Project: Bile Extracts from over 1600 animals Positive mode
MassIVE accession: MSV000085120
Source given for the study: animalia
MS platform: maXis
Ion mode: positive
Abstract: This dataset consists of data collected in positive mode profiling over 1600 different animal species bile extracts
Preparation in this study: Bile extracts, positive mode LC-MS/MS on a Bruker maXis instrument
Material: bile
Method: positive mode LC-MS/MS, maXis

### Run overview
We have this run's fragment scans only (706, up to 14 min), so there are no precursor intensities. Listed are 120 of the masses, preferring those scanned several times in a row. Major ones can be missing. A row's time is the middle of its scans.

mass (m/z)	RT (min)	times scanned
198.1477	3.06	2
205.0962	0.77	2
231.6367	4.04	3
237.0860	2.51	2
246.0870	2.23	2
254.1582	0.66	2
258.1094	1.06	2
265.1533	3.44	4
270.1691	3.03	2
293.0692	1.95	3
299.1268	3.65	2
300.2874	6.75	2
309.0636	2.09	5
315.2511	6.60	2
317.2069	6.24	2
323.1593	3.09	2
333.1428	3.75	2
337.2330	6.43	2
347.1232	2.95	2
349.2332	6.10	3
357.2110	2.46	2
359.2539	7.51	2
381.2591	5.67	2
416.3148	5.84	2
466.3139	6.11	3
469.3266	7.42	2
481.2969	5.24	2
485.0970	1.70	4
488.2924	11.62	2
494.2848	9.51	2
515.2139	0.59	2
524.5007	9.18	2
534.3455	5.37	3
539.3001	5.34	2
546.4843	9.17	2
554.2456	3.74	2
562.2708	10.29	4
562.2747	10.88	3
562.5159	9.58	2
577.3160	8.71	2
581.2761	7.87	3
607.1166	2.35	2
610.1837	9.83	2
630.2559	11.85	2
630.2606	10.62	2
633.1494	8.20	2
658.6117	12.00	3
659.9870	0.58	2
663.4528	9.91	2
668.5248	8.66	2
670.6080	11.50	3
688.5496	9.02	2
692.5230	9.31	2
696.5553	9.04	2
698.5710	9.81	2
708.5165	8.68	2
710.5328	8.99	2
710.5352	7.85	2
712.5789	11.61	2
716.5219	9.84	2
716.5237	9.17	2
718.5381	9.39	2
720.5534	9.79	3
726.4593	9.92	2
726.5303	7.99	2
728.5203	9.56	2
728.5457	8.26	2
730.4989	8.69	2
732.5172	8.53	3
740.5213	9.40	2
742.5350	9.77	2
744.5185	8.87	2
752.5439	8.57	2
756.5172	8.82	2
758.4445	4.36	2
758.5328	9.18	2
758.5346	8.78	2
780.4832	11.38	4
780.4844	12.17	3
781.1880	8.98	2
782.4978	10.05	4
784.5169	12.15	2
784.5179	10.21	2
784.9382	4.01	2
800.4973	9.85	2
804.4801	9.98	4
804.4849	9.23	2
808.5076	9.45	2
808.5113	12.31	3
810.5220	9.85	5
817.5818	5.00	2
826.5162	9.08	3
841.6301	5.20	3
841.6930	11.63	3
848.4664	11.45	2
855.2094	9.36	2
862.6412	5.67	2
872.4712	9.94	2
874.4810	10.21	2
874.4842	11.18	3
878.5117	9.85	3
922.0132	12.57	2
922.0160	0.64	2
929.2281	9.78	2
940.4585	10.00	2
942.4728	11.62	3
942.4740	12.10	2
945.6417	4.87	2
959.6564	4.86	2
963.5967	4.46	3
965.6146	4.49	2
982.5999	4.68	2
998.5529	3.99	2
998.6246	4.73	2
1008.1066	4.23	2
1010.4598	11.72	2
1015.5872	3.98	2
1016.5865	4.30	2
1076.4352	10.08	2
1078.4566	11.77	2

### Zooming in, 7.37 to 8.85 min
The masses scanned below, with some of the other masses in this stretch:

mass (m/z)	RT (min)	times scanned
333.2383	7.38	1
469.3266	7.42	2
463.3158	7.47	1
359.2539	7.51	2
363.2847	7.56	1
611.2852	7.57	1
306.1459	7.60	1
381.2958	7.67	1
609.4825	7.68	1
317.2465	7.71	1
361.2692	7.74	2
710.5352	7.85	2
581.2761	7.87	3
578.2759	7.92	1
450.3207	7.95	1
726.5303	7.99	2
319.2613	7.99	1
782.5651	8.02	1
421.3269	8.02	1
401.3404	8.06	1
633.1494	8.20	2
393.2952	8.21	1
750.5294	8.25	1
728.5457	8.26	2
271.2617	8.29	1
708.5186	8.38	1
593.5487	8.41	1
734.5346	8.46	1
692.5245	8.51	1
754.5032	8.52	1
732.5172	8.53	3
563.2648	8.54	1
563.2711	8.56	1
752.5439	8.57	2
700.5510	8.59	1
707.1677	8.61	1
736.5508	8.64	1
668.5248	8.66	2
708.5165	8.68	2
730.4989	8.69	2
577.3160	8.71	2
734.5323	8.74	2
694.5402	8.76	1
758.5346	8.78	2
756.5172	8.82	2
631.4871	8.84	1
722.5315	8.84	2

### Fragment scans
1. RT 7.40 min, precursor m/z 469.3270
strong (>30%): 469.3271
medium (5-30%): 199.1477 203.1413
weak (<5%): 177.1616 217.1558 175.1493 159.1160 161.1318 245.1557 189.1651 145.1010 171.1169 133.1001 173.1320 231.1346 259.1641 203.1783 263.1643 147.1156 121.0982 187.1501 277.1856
Ion formula probably C30H45O4+.
Annotated peaks:
133.1001 = C10H13+
145.1010 = C11H13+
147.1156 = C11H15+
159.1160 = C12H15+
161.1318 = C12H17+
171.1169 = C13H15+
173.1320 = C13H17+
177.1616 = C13H21+
199.1477 = C15H19+
203.1413 = C14H19O+
203.1783 = C15H23+
217.1558 = C15H21O+
231.1346 = C15H19O2+
263.1643 = C16H23O3+
469.3271 = precursor

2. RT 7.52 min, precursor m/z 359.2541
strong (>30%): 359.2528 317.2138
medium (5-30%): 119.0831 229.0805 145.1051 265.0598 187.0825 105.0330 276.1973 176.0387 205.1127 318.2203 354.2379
Ion formula probably C21H36NaO3+. This scan alone may not settle the call.

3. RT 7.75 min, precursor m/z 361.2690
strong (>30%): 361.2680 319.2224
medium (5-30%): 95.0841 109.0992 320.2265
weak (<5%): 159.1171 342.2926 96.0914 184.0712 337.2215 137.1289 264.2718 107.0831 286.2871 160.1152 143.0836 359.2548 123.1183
Formula candidates: C18H37N2O5+, score 0.22. Neutral losses: C3H6 to 319.2224.

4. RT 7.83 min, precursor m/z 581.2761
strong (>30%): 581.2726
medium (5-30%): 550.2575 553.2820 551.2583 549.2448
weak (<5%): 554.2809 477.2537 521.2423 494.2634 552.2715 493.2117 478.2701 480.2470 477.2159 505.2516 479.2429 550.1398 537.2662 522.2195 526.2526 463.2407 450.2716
Ion C34H37N4O5+, likely [M+H]+ of C34H36N4O5; structure open. Class: Tetrapyrroles and derivatives. This scan alone may not settle the call.
Annotated peaks:
477.2159 = C31H29N2O3+
477.2537 = C32H33N2O2+
479.2429 = C30H31N4O2+
493.2117 = C31H29N2O4+ (loss of C3H8N2O)
521.2423 = C33H33N2O4+ (loss of CH4N2O)
526.2526 = C33H36NO5+ (loss of CHN3)
549.2448 = C33H33N4O4+ (loss of CH4O)
553.2820 = C33H37N4O4+ (loss of CO)
581.2726 = precursor
Candidates for C34H36N4O5 [M+H]+, with the chance of each:
C=CC1=C(C)c2cc3nc(c4c5[nH]c(cc6[nH]c(cc1n2)C(C)C6CC)c(C)c5C(=O)OC4=O)C(CCC(=O)OC)C3C: 0.21
C=Cc1c2[nH]c(c1C)C=C1NC(=C3CC(=O)OC(=O)c4c3[nH]c(c4C)C=c3[nH]c(c(C)c3CC)=C2)C(CCC(=O)O)C1C: 0.09
C=Cc1c2[nH]c(c1C)C=C1NC(=C3c4[nH]c(c(C)c4C(=O)C3C(=O)O)C=c3[nH]c(c(C)c3CC)=C2)C(CCC(=O)O)C1C: 0.03
something else: 0.67

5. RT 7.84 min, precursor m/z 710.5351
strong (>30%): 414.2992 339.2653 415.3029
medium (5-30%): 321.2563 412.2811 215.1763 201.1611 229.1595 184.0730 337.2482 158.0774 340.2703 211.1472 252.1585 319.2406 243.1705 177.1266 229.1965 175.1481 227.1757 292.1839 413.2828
[M+H]+ of C44H71NO6; a weak lead is CCC=CCC=CCC=CCCCCCCCC(=O)OC1CCC2(C)C(CCC3C2CC(O)C2(C)C(C(C)CCC(=O)NCC(=O)O)CCC32)C1 or something close to it.
Annotated peaks:
175.1481 = C13H19+
177.1266 = C12H17O+
201.1611 = C15H21+
211.1472 = C16H19+
215.1763 = C16H23+
229.1595 = C16H21O+
252.1585 = C14H22NO3+
319.2406 = C24H31+
321.2563 = C24H33+
337.2482 = C24H33O+
339.2653 = C24H35O+
412.2811 = C26H38NO3+
414.2992 = C26H40NO3+

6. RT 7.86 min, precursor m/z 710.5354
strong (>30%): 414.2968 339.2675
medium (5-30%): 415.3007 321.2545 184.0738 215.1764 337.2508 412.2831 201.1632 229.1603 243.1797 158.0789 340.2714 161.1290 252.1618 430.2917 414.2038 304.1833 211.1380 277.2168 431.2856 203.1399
Likely CCC=CCC=CCC=CCCCCCCCC(=O)OC1CCC2(C)C(CCC3C2CC(O)C2(C)C(C(C)CCC(=O)NCC(=O)O)CCC32)C1 or a close isomer (C44H71NO6, [M+H]+).
Annotated peaks:
158.0789 = C7H12NO3+
201.1632 = C15H21+
215.1764 = C16H23+
277.2168 = C18H29O2+
321.2545 = C24H33+
337.2508 = C24H33O+
339.2675 = C24H35O+
412.2831 = C26H38NO3+
414.2968 = C26H40NO3+
430.2917 = C26H40NO4+

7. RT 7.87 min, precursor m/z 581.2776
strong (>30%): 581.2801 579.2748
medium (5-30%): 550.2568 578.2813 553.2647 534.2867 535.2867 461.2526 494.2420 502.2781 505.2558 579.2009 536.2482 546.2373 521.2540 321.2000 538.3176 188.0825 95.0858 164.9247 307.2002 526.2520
Neutral losses: H2O + NH3 to 546.2373, C2H4O2 to 521.2540. Small ions: 95.0858 C7H11+.

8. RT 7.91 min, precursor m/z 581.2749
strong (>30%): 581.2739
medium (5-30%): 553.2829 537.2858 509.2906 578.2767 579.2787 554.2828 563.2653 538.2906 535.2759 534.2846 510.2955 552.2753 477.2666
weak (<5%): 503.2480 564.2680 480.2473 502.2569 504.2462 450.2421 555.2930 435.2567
Ion C34H37N4O5+, likely [M+H]+ of C34H36N4O5; structure open. Class: Tetrapyrroles and derivatives.
Annotated peaks:
450.2421 = C31H32NO2+
477.2666 = C31H33N4O+
503.2480 = C30H35N2O5+ (loss of C4H2N2)
509.2906 = C32H37N4O2+ (loss of C2O3)
537.2858 = C33H37N4O3+ (loss of CO2)
553.2829 = C33H37N4O4+ (loss of CO)
563.2653 = C34H35N4O4+ (loss of H2O)
581.2739 = precursor
Candidates for C34H36N4O5 [M+H]+, with the chance of each:
C=CC1=C(C)c2cc3nc(c4c5[nH]c(cc6[nH]c(cc1n2)C(C)C6CC)c(C)c5C(=O)OC4=O)C(CCC(=O)OC)C3C: 0.25
C=Cc1c2[nH]c(c1C)C=C1NC(=C3CC(=O)OC(=O)c4c3[nH]c(c4C)C=c3[nH]c(c(C)c3CC)=C2)C(CCC(=O)O)C1C: 0.11
C=Cc1c2[nH]c(c1C)C=C1NC(=C3c4[nH]c(c(C)c4C(=O)C3C(=O)O)C=c3[nH]c(c(C)c3CC)=C2)C(CCC(=O)O)C1C: 0.04
something else: 0.60

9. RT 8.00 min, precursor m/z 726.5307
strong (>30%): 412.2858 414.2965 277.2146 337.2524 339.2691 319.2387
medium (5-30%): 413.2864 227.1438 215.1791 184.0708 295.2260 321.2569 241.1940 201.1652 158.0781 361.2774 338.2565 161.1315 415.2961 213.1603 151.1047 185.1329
Small ions: 161.1315 C12H17+.

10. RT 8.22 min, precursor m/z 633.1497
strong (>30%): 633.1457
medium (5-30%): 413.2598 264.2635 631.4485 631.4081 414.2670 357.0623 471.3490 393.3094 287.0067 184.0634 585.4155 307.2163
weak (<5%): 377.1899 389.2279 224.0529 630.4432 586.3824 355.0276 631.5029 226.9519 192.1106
Likely siloxane background ion. This scan alone may not settle the call.

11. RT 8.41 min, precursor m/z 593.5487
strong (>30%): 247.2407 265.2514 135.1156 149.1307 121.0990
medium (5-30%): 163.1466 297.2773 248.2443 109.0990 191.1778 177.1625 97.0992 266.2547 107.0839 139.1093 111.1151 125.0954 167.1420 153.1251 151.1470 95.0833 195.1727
Composition C38H73O4+; not identified further.
Annotated peaks:
97.0992 = C7H13+
107.0839 = C8H11+
111.1151 = C8H15+
125.0954 = C8H13O+
135.1156 = C10H15+
149.1307 = C11H17+
151.1470 = C11H19+
153.1251 = C10H17O+
163.1466 = C12H19+
167.1420 = C11H19O+
177.1625 = C13H21+
191.1778 = C14H23+
195.1727 = C13H23O+
247.2407 = C18H31+
265.2514 = C18H33O+
297.2773 = C19H37O2+

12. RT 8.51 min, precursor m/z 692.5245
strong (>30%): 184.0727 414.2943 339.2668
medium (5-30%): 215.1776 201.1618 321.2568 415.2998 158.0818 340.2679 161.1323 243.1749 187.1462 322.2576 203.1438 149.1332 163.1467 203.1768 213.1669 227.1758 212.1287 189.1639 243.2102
PC 29:0, C37H74NO8P, [M+H]+; phosphatidylcholine by its class-specific fragments.
Annotated peaks:
161.1323 = C12H17+
163.1467 = C12H19+
184.0727 = C5H15NO4P+
187.1462 = C14H19+
189.1639 = C14H21+
201.1618 = C15H21+
203.1438 = C14H19O+
203.1768 = C15H23+
212.1287 = C11H18NO3+
215.1776 = C16H23+
243.1749 = C17H23O+
243.2102 = C18H27+
321.2568 = C24H33+
414.2943 = C19H45NO6P+

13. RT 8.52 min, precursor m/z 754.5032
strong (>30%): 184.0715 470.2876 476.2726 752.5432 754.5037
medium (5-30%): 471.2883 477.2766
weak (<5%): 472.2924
Formula candidates: C48H68NO6+, score 0.16; C41H73NO9P+, score 0.11.

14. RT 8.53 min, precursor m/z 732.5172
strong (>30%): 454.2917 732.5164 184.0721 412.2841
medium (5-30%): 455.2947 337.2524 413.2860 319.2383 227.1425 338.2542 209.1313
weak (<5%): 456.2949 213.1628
Ion formula probably C39H75NO9P+. This scan alone may not settle the call.
Annotated peaks:
184.0721 = C5H15NO4P+
209.1313 = C16H17+
213.1628 = C16H21+
227.1425 = C16H19O+
337.2524 = C24H33O+
454.2917 = C21H45NO7P+
732.5164 = precursor

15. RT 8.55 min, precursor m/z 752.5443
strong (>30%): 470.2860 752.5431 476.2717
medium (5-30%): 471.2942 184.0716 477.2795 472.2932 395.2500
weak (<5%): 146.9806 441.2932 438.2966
Ion C44H75NNaO7+, likely [M+Na]+ of C44H75NO7; structure open. This scan alone may not settle the call.
Annotated peaks:
184.0716 = C10H11NNaO+
395.2500 = C24H36NaO3+
441.2932 = C26H42NaO4+
752.5431 = precursor
Candidates for C44H75NO7 [M+Na]+, with the chance of each:
CCCCCCCCC=CCCCCCCCC(=O)OC1CCC2(C)C(C1)CC(O)C1C2CC(O)C2(C)C(C(C)CCC(=O)NCC(=O)O)CCC12 (in silico): 0.10
CCCCCCCCC=CCCCCCCCC(=O)OC1CC2CC(O)CCC2(C)C2CC(O)C3(C)C(C(C)CCC(=O)NCC(=O)O)CCC3C12 (in silico): 0.04
something else: 0.86

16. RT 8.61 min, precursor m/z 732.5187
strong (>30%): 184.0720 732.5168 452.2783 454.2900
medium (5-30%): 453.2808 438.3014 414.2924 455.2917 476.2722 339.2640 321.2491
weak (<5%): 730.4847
Ion formula probably C39H75NO9P+. This scan alone may not settle the call.
Annotated peaks:
184.0720 = C5H15NO4P+
414.2924 = C19H45NO6P+
452.2783 = C21H43NO7P+
454.2900 = C21H45NO7P+
476.2722 = C23H43NO7P+
732.5168 = precursor

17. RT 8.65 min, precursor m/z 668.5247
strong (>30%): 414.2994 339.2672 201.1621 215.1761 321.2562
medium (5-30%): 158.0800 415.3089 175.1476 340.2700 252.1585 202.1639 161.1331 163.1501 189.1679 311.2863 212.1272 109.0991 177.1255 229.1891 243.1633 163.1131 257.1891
Ion formula probably C42H70NO5+. Another ion of the same compound would help confirm this.
Annotated peaks:
109.0991 = C8H13+
158.0800 = C7H12NO3+
161.1331 = C12H17+
175.1476 = C13H19+
177.1255 = C12H17O+
201.1621 = C15H21+
212.1272 = C11H18NO3+
252.1585 = C14H22NO3+
257.1891 = C18H25O+
321.2562 = C24H33+
339.2672 = C24H35O+
414.2994 = C26H40NO3+

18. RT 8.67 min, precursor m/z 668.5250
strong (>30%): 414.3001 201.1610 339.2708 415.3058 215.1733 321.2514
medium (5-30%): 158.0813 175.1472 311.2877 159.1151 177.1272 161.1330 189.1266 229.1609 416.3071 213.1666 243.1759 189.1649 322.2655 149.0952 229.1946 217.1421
Ion formula probably C42H70NO5+. Another ion of the same compound would help confirm this.
Annotated peaks:
149.0952 = C10H13O+
158.0813 = C7H12NO3+
159.1151 = C12H15+
161.1330 = C12H17+
175.1472 = C13H19+
177.1272 = C12H17O+
189.1266 = C13H17O+
201.1610 = C15H21+
217.1421 = C11H21O4+
229.1946 = C17H25+
414.3001 = C26H40NO3+

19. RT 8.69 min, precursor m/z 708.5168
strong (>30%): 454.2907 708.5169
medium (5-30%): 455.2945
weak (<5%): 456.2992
[M+Na]+ of C42H71NO6; a weak lead is CCCCCCC=CCCCCCCCC(=O)OC1CCC2(C)C(CCC3C2CC(O)C2(C)C(C(C)CCC(=O)NCC(=O)O)CCC32)C1 or something close to it.

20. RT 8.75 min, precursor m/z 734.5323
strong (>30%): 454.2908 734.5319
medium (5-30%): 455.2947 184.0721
[M+Na]+ of C44H73NO6; a weak lead is CCCCCC=CCC=CCCCCCCCC(=O)OC1CCC2(C)C(CCC3C2CC(O)C2(C)C(C(C)CCC(=O)NCC(=O)O)CCC32)C1 or something close to it.

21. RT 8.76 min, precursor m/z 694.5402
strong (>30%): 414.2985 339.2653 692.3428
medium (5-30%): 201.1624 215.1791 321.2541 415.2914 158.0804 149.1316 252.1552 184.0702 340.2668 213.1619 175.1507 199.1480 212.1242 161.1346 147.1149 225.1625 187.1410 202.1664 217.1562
Ion formula probably C44H72NO5+. Another ion of the same compound would help confirm this.
Annotated peaks:
147.1149 = C11H15+
149.1316 = C11H17+
158.0804 = C7H12NO3+
199.1480 = C15H19+
201.1624 = C15H21+
213.1619 = C16H21+
215.1791 = C16H23+
217.1562 = C15H21O+
225.1625 = C17H21+
321.2541 = C24H33+
339.2653 = C24H35O+
414.2985 = C26H40NO3+

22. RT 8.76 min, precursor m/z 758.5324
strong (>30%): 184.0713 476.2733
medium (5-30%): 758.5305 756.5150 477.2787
Ion formula probably C41H77NO9P+.
Annotated peaks:
184.0713 = C5H15NO4P+
476.2733 = C23H43NO7P+
758.5305 = precursor

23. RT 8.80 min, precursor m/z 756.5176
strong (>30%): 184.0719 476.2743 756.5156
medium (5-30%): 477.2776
Elutes with scan 20, and together they fit one molecule, C44H73NO6, as [M+Na]+ there and [M+2Na-H]+ here. From this scan alone: Tentatively the lipid PS 35:2 (C41H76NO10P, [M+H-H2O]+). This scan alone may not settle the call.
Annotated peaks:
184.0719 = C5H15NO4P+
476.2743 = C23H43NO7P+
756.5156 = precursor

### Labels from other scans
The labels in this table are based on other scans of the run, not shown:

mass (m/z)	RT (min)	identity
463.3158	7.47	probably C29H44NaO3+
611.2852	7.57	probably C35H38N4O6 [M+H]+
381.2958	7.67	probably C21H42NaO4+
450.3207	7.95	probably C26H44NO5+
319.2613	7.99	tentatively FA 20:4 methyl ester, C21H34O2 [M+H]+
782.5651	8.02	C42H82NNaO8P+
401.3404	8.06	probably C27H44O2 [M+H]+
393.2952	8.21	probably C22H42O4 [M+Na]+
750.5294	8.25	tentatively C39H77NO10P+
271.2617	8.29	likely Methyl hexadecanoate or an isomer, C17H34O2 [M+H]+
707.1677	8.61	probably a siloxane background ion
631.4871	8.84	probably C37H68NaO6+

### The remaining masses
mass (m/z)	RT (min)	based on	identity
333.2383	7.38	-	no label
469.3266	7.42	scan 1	tentatively C30H45O4+
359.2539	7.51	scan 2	tentatively C21H36NaO3+
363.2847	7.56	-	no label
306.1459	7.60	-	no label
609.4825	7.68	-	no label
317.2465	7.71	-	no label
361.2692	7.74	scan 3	no label
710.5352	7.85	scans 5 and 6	likely CCC=CCC=CCC=CCCCCCCCC(=O)OC1CCC2(C)C(CCC3C2CC(O)C2(C)C(C(C)CCC(=O)NCC(=O)O)CCC32)C1 or an isomer, C44H71NO6 [M+H]+
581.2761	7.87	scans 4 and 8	probably C34H36N4O5 [M+H]+
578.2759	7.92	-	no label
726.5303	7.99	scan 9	no label
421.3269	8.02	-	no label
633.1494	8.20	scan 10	probably a siloxane background ion
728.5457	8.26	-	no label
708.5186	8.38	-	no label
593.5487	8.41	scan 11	C38H73O4+
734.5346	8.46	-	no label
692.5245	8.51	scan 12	PC 29:0, C37H74NO8P [M+H]+
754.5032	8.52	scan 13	no label
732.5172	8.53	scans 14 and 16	tentatively C39H75NO9P+
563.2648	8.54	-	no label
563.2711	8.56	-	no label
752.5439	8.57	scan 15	probably C44H75NO7 [M+Na]+
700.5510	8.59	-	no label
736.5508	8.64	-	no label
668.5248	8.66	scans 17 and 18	tentatively C42H70NO5+
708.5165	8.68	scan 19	tentatively CCCCCCC=CCCCCCCCC(=O)OC1CCC2(C)C(CCC3C2CC(O)C2(C)C(C(C)CCC(=O)NCC(=O)O)CCC32)C1 or an isomer, C42H71NO6 [M+Na]+
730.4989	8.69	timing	probably [M+2Na-H]+ of the molecule that gives 708.5165 (C42H71NO6)
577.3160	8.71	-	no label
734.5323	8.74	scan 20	tentatively CCCCCC=CCC=CCCCCCCCC(=O)OC1CCC2(C)C(CCC3C2CC(O)C2(C)C(C(C)CCC(=O)NCC(=O)O)CCC32)C1 or an isomer, C44H73NO6 [M+Na]+
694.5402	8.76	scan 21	tentatively C44H72NO5+
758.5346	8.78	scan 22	tentatively C41H77NO9P+
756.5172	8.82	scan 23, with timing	tentatively PS 35:2, C41H76NO10P [M+H-H2O]+, though it may just be [M+2Na-H]+ of the molecule that gives 734.5323 (C44H73NO6)
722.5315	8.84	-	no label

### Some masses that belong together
- At 8.68 min, 2 masses probably come from one molecule, tentatively CCCCCCC=CCCCCCCCC(=O)OC1CCC2(C)C(CCC3C2CC(O)C2(C)C(C(C)CCC(=O)NCC(=O)O)CCC32)C1 or an isomer (C42H71NO6): 708.5165 [M+Na]+ and 730.4989 [M+2Na-H]+.